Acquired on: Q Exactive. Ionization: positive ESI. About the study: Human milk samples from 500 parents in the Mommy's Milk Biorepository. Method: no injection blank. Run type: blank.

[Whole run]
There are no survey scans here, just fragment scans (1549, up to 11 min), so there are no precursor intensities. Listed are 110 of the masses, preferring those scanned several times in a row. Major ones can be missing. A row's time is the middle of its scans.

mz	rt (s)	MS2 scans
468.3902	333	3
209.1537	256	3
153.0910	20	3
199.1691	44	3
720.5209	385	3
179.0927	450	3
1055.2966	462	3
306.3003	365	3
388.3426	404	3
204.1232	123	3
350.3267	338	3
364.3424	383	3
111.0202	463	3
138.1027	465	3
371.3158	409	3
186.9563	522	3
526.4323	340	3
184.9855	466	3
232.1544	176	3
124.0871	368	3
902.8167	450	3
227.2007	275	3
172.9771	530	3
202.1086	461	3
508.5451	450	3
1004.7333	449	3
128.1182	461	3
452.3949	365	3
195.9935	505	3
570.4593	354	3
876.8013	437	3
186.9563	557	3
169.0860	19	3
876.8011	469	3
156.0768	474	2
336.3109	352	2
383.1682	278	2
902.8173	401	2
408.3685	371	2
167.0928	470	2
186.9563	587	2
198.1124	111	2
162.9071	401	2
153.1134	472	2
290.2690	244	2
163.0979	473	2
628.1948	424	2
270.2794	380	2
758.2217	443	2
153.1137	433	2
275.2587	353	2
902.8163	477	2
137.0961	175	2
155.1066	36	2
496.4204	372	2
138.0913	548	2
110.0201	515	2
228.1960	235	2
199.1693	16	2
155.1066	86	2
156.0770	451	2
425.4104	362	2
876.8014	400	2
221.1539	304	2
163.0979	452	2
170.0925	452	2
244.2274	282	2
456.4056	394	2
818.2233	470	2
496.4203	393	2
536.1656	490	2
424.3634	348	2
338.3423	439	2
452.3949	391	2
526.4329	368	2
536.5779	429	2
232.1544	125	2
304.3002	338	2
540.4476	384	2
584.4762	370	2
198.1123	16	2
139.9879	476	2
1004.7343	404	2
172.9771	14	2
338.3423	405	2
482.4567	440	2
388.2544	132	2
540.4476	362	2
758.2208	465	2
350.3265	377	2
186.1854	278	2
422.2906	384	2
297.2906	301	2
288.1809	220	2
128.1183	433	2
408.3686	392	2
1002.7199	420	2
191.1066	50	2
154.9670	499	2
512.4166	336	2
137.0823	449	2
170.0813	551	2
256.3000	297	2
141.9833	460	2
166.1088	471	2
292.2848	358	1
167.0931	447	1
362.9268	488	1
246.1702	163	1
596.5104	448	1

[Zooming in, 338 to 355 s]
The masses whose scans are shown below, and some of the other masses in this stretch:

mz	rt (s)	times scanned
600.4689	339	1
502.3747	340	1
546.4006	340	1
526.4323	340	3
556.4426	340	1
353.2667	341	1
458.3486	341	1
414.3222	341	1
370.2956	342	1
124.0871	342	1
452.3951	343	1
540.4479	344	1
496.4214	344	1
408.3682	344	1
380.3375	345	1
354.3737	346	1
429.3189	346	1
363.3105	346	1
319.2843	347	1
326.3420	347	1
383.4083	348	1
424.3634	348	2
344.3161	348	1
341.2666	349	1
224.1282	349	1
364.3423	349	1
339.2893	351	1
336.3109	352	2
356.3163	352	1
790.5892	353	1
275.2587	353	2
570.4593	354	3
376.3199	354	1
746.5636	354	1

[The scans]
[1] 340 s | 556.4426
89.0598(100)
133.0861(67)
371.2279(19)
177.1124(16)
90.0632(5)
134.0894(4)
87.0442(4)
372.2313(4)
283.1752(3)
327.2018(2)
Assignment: Likely Octaethylene glycol monododecyl ether, CCCCCCCCCCCCOCCOCCOCCOCCOCCOCCOCCOCCO or a close isomer (C28H58O9, [M+NH4]+). Class: Organooxygen compounds.
Fragment ions: 371.2279 = C16H35O9+ | 177.1124 = C8H17O4+ | 133.0861 = C6H13O3+ | 89.0598 = C4H9O2+

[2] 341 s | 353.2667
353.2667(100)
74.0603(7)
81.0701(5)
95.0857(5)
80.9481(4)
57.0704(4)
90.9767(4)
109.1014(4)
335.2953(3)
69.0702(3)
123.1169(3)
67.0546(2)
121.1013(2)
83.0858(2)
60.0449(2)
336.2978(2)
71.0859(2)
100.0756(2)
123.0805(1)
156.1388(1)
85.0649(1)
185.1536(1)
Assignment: C19H38NaO4+; most likely C19H38O4 as [M+Na]+. No structure assigned. Class: Fatty Acyls. Another ion of the same compound would help confirm this.
Fragment ions: 353.2667 = precursor | 185.1536 = C11H21O2+ | 123.1169 = C9H15+ | 123.0805 = C8H11O+ | 121.1013 = C9H13+ | 109.1014 = C8H13+ | 95.0857 = C7H11+ | 85.0649 = C5H9O+ | 83.0858 = C6H11+ | 81.0701 = C6H9+ | 71.0859 = C5H11+ | 69.0702 = C5H9+ | 67.0546 = C5H7+ | 57.0704 = C4H9+

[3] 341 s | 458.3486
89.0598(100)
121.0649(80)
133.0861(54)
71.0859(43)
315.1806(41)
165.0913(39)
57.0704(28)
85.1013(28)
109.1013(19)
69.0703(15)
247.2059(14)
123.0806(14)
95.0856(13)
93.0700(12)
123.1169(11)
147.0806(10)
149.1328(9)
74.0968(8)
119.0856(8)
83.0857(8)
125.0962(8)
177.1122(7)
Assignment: C25H48NO6+; most likely C25H44O6 as [M+NH4]+. No structure assigned. Class: Benzene and substituted derivatives.
Fragment ions: 315.1806 = C16H27O6+ | 247.2059 = C17H27O+ | 165.0913 = C10H13O2+ | 149.1328 = C11H17+ | 147.0806 = C10H11O+ | 125.0962 = C8H13O+ | 123.1169 = C9H15+ | 123.0806 = C8H11O+ | 121.0649 = C8H9O+ | 119.0856 = C9H11+ | 109.1013 = C8H13+ | 95.0856 = C7H11+ | 93.0700 = C7H9+ | 85.1013 = C6H13+ | 83.0857 = C6H11+ | 71.0859 = C5H11+ | 69.0703 = C5H9+ | 57.0704 = C4H9+
Chance of each structure for C25H44O6 [M+NH4]+: CCCCCCC(C)(C)c1ccc(OCCOCCOCCOCCOCCO)cc1, p=28% | CCCCCCCCCc1ccc(OCCOCCOCCOCCOCCO)cc1, p=14% | none of these, p=58%

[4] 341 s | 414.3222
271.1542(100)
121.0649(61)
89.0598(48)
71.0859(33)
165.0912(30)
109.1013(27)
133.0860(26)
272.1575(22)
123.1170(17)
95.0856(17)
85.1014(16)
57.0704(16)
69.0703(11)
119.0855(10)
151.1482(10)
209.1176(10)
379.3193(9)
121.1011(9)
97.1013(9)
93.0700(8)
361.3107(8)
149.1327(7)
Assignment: Tentatively nonoxynol 4, CCCCCCCCCc1ccc(OCCOCCOCCOCCO)cc1 or a related isomer (C23H40O5, [M+NH4]+).
Fragment ions: 271.1542 = C14H23O5+ | 209.1176 = C12H17O3+ | 165.0912 = C10H13O2+ | 151.1482 = C11H19+ | 149.1327 = C11H17+ | 123.1170 = C9H15+ | 121.1011 = C9H13+ | 121.0649 = C8H9O+ | 119.0855 = C9H11+ | 109.1013 = C8H13+ | 97.1013 = C7H13+ | 95.0856 = C7H11+ | 93.0700 = C7H9+ | 85.1014 = C6H13+ | 71.0859 = C5H11+ | 69.0703 = C5H9+ | 57.0704 = C4H9+

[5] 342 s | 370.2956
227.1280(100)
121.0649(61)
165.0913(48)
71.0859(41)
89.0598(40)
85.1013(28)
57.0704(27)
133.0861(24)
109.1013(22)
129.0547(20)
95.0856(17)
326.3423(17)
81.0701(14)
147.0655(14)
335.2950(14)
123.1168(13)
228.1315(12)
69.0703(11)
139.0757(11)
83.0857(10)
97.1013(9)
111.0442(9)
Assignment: C21H40NO4+; most likely C21H36O4 as [M+NH4]+. No structure assigned. Class: Phenol ethers.
Fragment ions: 227.1280 = C12H19O4+ | 165.0913 = C10H13O2+ | 147.0655 = C6H11O4+ | 139.0757 = C8H11O2+ | 129.0547 = C6H9O3+ | 123.1168 = C9H15+ | 121.0649 = C8H9O+ | 111.0442 = C6H7O2+ | 109.1013 = C8H13+ | 97.1013 = C7H13+ | 95.0856 = C7H11+ | 85.1013 = C6H13+ | 83.0857 = C6H11+ | 81.0701 = C6H9+ | 71.0859 = C5H11+ | 69.0703 = C5H9+ | 57.0704 = C4H9+

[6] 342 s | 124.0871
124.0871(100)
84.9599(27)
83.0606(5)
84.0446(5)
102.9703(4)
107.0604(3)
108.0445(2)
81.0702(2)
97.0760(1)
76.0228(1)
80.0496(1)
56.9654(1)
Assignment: Tentative composition C6H10N3+. This spectrum alone may not be enough to confirm it.

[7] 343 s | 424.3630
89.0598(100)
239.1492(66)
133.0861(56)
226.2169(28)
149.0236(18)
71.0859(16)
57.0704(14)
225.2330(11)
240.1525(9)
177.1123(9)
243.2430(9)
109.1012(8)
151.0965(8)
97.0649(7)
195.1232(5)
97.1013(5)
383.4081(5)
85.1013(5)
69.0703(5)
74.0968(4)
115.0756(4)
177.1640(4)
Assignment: The ion is C22H50NO6+. Class: Organooxygen compounds.
Fragment ions: 239.1492 = C10H23O6+ | 226.2169 = C14H28NO+ | 195.1232 = C8H19O5+ | 151.0965 = C6H15O4+ | 115.0756 = C6H11O2+ | 109.1012 = C8H13+ | 97.1013 = C7H13+ | 97.0649 = C6H9O+ | 85.1013 = C6H13+ | 71.0859 = C5H11+ | 69.0703 = C5H9+ | 57.0704 = C4H9+

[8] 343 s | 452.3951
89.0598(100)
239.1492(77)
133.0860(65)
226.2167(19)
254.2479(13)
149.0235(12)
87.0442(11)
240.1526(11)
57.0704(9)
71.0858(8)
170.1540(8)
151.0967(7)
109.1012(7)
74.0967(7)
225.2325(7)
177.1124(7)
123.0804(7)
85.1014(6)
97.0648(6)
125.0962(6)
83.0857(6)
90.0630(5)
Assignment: C24H54NO6+; most likely C24H50O6 as [M+NH4]+. No structure assigned. Class: Organooxygen compounds.
Fragment ions: 239.1492 = C10H23O6+ | 226.2167 = C14H28NO+ | 170.1540 = C10H20NO+ | 151.0967 = C6H15O4+ | 125.0962 = C8H13O+ | 123.0804 = C8H11O+ | 109.1012 = C8H13+ | 97.0648 = C6H9O+ | 87.0442 = C4H7O2+ | 85.1014 = C6H13+ | 83.0857 = C6H11+ | 71.0858 = C5H11+ | 57.0704 = C4H9+

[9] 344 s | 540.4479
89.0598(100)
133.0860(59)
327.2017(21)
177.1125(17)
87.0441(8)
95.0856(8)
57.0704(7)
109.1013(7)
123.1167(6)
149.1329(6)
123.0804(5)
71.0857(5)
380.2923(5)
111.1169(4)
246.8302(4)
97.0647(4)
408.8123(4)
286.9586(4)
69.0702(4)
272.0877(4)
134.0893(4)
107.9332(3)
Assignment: Tentatively CCCCCCCCCCCCCCOCCOCCOCCOCCOCCOCCOCCO or a related isomer (C28H58O8, [M+NH4]+). Class: Organooxygen compounds.
Fragment ions: 327.2017 = C14H31O8+ | 149.1329 = C11H17+ | 123.1167 = C9H15+ | 123.0804 = C8H11O+ | 111.1169 = C8H15+ | 109.1013 = C8H13+ | 97.0647 = C6H9O+ | 95.0856 = C7H11+ | 87.0441 = C4H7O2+ | 71.0857 = C5H11+ | 57.0704 = C4H9+

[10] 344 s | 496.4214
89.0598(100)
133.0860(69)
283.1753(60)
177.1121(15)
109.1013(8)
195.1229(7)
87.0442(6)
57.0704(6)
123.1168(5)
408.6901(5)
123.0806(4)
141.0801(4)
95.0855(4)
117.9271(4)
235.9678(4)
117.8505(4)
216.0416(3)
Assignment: C26H58NO7+; most likely C26H54O7 as [M+NH4]+. No structure assigned. Class: Organooxygen compounds.
Fragment ions: 283.1753 = C12H27O7+ | 195.1229 = C8H19O5+ | 123.1168 = C9H15+ | 123.0806 = C8H11O+ | 109.1013 = C8H13+ | 87.0442 = C4H7O2+ | 57.0704 = C4H9+

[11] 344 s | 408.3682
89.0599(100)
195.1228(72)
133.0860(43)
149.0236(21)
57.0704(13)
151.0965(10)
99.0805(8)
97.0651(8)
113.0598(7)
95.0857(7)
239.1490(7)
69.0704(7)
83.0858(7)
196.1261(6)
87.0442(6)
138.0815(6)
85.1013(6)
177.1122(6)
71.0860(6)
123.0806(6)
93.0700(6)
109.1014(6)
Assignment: Tentatively 2-[2-[2-(2-tetradecoxyethoxy)ethoxy]ethoxy]ethanol, CCCCCCCCCCCCCCOCCOCCOCCOCCO or a related isomer (C22H46O5, [M+NH4]+). Class: Organooxygen compounds.
Fragment ions: 195.1228 = C8H19O5+ | 151.0965 = C6H15O4+ | 123.0806 = C8H11O+ | 113.0598 = C6H9O2+ | 109.1014 = C8H13+ | 99.0805 = C6H11O+ | 97.0651 = C6H9O+ | 95.0857 = C7H11+ | 93.0700 = C7H9+ | 87.0442 = C4H7O2+ | 85.1013 = C6H13+ | 83.0858 = C6H11+ | 71.0860 = C5H11+ | 69.0704 = C5H9+ | 57.0704 = C4H9+

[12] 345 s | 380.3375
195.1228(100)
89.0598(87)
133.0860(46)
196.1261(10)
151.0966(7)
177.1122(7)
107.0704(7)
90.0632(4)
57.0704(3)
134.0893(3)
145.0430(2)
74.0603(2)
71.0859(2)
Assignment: Tentatively 3,6,9,12-Tetraoxatetracosan-1-ol, CCCCCCCCCCCCOCCOCCOCCOCCO or a related isomer (C20H42O5, [M+NH4]+). Class: Organooxygen compounds.
Fragment ions: 195.1228 = C8H19O5+ | 151.0966 = C6H15O4+ | 107.0704 = C4H11O3+

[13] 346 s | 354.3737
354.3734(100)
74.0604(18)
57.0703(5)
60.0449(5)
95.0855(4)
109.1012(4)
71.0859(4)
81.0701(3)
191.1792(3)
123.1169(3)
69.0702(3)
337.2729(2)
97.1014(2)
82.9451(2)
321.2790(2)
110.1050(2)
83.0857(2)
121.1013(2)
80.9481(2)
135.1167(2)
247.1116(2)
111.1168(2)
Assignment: C23H48NO+; most likely C23H47NO as [M+H]+. No structure assigned.
Fragment ions: 354.3734 = precursor | 191.1792 = C14H23+ | 135.1167 = C10H15+ | 123.1169 = C9H15+ | 121.1013 = C9H13+ | 111.1168 = C8H15+ | 109.1012 = C8H13+ | 97.1014 = C7H13+ | 95.0855 = C7H11+ | 83.0857 = C6H11+ | 81.0701 = C6H9+ | 74.0604 = C3H8NO+ | 71.0859 = C5H11+ | 69.0702 = C5H9+ | 60.0449 = C2H6NO+ | 57.0703 = C4H9+

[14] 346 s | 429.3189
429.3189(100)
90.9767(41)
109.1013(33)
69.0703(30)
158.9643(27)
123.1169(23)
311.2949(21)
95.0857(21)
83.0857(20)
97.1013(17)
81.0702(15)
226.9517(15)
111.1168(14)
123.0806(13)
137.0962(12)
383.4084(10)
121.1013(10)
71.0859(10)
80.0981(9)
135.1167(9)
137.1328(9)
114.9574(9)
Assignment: The ion is C22H46NaO6+. Class: Organooxygen compounds. Another ion of the same compound would help confirm this.
Fragment ions: 429.3189 = precursor | 311.2949 = C20H39O2+ | 137.1328 = C10H17+ | 137.0962 = C9H13O+ | 135.1167 = C10H15+ | 123.1169 = C9H15+ | 123.0806 = C8H11O+ | 121.1013 = C9H13+ | 111.1168 = C8H15+ | 109.1013 = C8H13+ | 97.1013 = C7H13+ | 95.0857 = C7H11+ | 83.0857 = C6H11+ | 81.0702 = C6H9+ | 71.0859 = C5H11+ | 69.0703 = C5H9+

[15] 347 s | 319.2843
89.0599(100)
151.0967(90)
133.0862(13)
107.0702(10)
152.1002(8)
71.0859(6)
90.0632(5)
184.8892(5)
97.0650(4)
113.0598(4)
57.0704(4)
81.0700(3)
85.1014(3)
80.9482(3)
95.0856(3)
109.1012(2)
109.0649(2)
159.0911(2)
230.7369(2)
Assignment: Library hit: Triethylene Glycol Monododecyl Ether; C18H38O4; [M+H]+; CCCCCCCCCCCCOCCOCCOCCO. The spectrum does not place double bonds or branches.
Fragment ions: 151.0967 = C6H15O4+ | 107.0702 = C4H11O3+ | 85.1014 = C6H13+ | 71.0859 = C5H11+ | 57.0704 = C4H9+

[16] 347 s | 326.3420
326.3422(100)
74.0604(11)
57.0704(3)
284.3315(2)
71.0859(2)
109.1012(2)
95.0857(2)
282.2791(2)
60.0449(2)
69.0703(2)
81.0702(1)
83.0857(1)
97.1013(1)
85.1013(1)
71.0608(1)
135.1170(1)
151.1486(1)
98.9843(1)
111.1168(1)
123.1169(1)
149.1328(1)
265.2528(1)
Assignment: C21H44NO+; most likely C21H43NO as [M+H]+. No structure assigned.
Fragment ions: 326.3422 = precursor | 284.3315 = C19H42N+ (loss of C2H2O) | 282.2791 = C18H36NO+ (loss of C3H8) | 151.1486 = C11H19+ | 149.1328 = C11H17+ | 135.1170 = C10H15+ | 123.1169 = C9H15+ | 111.1168 = C8H15+ | 109.1012 = C8H13+ | 97.1013 = C7H13+ | 95.0857 = C7H11+ | 85.1013 = C6H13+ | 83.0857 = C6H11+ | 81.0702 = C6H9+ | 74.0604 = C3H8NO+ | 71.0859 = C5H11+ | 69.0703 = C5H9+ | 60.0449 = C2H6NO+ | 57.0704 = C4H9+

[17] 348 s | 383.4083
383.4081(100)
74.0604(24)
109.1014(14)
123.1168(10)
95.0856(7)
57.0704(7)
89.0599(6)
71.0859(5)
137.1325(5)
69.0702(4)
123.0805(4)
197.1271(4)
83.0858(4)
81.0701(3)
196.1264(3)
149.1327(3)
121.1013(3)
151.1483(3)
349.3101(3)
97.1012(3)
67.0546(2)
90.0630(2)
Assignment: Fragments with one fitting formula: 151.1483 C11H19+, 149.1327 C11H17+, 137.1325 C10H17+, 123.1168 C9H15+, 123.0805 C8H11O+, 121.1013 C9H13+, 109.1014 C8H13+, 97.1012 C7H13+, 95.0856 C7H11+, 89.0599 C4H9O2+, 83.0858 C6H11+, 81.0701 C6H9+, 74.0604 C3H8NO+, 71.0859 C5H11+, 69.0702 C5H9+, 67.0546 C5H7+, 57.0704 C4H9+. No confident formula. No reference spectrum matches.

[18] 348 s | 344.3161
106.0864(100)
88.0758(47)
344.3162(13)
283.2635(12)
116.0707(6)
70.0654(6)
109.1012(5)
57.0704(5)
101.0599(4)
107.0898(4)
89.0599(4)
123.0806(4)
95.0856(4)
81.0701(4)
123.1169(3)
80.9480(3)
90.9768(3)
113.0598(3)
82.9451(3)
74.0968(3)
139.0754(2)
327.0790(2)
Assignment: Likely N,N-bis(2-hydroxyethyl)hexadecanamide, CCCCCCCCCCCCCCCC(=O)N(CCO)CCO or a close isomer (C20H41NO3, [M+H]+). Class: Fatty Acyls.
Fragment ions: 344.3162 = precursor | 283.2635 = C18H35O2+ (loss of C2H7NO) | 123.0806 = C8H11O+ | 116.0707 = C5H10NO2+ | 109.1012 = C8H13+ | 106.0864 = C4H12NO2+ | 101.0599 = C5H9O2+ | 88.0758 = C4H10NO+ | 70.0654 = C4H8N+ | 57.0704 = C4H9+

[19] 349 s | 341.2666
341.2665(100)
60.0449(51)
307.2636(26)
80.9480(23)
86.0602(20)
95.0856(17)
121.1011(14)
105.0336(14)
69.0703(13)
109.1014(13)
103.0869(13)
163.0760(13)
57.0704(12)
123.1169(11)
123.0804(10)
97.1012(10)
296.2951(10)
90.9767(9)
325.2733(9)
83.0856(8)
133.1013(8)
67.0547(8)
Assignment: Comes out with scan 15, and the two masses fit one molecule, C18H38O4, as [M+H]+ there and [M+Na]+ here. So this ion is probably C18H38NaO4+.

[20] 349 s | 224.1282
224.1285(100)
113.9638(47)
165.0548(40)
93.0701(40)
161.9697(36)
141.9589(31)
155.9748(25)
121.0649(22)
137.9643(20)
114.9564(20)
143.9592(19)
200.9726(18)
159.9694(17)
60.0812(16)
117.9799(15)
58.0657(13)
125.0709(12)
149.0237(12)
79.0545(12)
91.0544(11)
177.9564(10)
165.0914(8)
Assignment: Tentative composition C12H18NO3+. Much of the strong signal is not assigned to this ion.

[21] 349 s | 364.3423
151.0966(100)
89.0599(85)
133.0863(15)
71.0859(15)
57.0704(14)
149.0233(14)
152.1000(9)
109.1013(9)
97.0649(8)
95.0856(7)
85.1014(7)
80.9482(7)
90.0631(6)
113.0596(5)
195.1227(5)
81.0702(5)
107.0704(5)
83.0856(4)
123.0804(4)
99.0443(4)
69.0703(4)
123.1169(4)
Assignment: C20H46NO4+; most likely C20H42O4 as [M+NH4]+. No structure assigned.
Fragment ions: 151.0966 = C6H15O4+ | 123.0804 = C8H11O+ | 113.0596 = C6H9O2+ | 109.1013 = C8H13+ | 107.0704 = C4H11O3+ | 97.0649 = C6H9O+ | 95.0856 = C7H11+ | 85.1014 = C6H13+ | 83.0856 = C6H11+ | 81.0702 = C6H9+ | 71.0859 = C5H11+ | 57.0704 = C4H9+
Chance of each structure for C20H42O4 [M+NH4]+: 2-[2-(2-tetradecoxyethoxy)ethoxy]ethanol, CCCCCCCCCCCCCCOCCOCCOCCO, p=51% | 2-[2-(2-tetradecan-2-yloxyethoxy)ethoxy]ethanol, CCCCCCCCCCCCC(C)OCCOCCOCCO, p=5% | none of these, p=44%

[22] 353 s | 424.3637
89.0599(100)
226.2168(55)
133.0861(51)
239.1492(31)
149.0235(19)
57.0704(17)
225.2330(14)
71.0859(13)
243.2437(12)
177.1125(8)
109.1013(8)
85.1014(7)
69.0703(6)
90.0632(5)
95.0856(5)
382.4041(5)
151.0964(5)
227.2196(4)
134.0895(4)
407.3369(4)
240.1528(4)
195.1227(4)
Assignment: Tentative composition C22H50NO6+.
Fragment ions: 239.1492 = C10H23O6+ | 226.2168 = C14H28NO+ | 151.0964 = C6H15O4+ | 109.1013 = C8H13+ | 95.0856 = C7H11+ | 85.1014 = C6H13+ | 71.0859 = C5H11+ | 69.0703 = C5H9+ | 57.0704 = C4H9+

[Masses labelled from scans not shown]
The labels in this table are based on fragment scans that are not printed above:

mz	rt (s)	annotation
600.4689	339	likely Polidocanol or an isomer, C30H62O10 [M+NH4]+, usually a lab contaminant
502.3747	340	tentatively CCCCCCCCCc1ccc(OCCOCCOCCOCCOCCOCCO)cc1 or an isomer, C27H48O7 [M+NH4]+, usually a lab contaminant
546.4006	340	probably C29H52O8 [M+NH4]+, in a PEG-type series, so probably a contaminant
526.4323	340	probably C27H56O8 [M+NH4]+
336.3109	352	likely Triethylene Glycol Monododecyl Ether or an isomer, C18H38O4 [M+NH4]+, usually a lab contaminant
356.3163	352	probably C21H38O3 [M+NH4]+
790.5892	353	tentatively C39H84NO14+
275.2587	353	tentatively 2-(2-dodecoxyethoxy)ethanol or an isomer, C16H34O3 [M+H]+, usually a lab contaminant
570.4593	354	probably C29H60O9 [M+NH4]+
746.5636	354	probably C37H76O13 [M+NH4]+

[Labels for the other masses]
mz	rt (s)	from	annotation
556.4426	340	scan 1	likely Octaethylene glycol monododecyl ether or an isomer, C28H58O9 [M+NH4]+, usually a lab contaminant
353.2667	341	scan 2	probably C19H38O4 [M+Na]+
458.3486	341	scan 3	probably C25H44O6 [M+NH4]+, in a PEG-type series, so probably a contaminant
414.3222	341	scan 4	tentatively nonoxynol 4 or an isomer, C23H40O5 [M+NH4]+, usually a lab contaminant
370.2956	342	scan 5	probably C21H36O4 [M+NH4]+, in a PEG-type series, so probably a contaminant
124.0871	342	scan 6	tentatively C6H10N3+
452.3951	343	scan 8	probably C24H50O6 [M+NH4]+, in a PEG-type series, so probably a contaminant
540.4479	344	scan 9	tentatively CCCCCCCCCCCCCCOCCOCCOCCOCCOCCOCCOCCO or an isomer, C28H58O8 [M+NH4]+, usually a lab contaminant
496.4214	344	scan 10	probably C26H54O7 [M+NH4]+, in a PEG-type series, so probably a contaminant
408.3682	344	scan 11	tentatively 2-[2-[2-(2-tetradecoxyethoxy)ethoxy]ethoxy]ethanol or an isomer, C22H46O5 [M+NH4]+, usually a lab contaminant
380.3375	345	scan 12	tentatively 3,6,9,12-Tetraoxatetracosan-1-ol or an isomer, C20H42O5 [M+NH4]+, usually a lab contaminant
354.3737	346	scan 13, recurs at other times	probably C23H47NO [M+H]+ (perhaps background, or a peak's tail)
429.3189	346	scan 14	probably C22H46NaO6+
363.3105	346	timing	probably [M+H]+ of the molecule that gives 380.3375 (tentatively 3,6,9,12-Tetraoxatetracosan-1-ol or an isomer), usually a lab contaminant
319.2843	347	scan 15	putatively Triethylene Glycol Monododecyl Ether or an isomer, C18H38O4 [M+H]+, usually a lab contaminant
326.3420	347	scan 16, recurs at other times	probably C21H43NO [M+H]+ (perhaps background, or a peak's tail)
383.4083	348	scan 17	unknown
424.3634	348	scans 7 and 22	C22H50NO6+, in a PEG-type series, so probably a contaminant
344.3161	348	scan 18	likely N,N-bis(2-hydroxyethyl)hexadecanamide or an isomer, C20H41NO3 [M+H]+, usually a lab contaminant
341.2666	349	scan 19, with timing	probably [M+Na]+ of the molecule that gives 319.2843 (putatively Triethylene Glycol Monododecyl Ether or an isomer), usually a lab contaminant
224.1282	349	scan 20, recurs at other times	tentatively C12H18NO3+ (the spectrum may be mixed) (perhaps background, or a peak's tail)
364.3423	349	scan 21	probably C20H42O4 [M+NH4]+, in a PEG-type series, so probably a contaminant
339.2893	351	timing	probably [M+H]+ of the molecule that gives 356.3163 (C21H38O3)
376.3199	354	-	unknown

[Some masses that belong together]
- At 345 s, 2 masses probably come from one molecule, tentatively 3,6,9,12-Tetraoxatetracosan-1-ol or an isomer (C20H42O5), usually a lab contaminant: 380.3375 [M+NH4]+ and 363.3105 [M+H]+.
- At 347 s, 2 masses probably come from one molecule, putatively Triethylene Glycol Monododecyl Ether or an isomer (C18H38O4), usually a lab contaminant: 319.2843 [M+H]+ and 341.2666 [M+Na]+.
- At 352 s, 2 masses probably come from one molecule, C21H38O3: 356.3163 [M+NH4]+ and 339.2893 [M+H]+.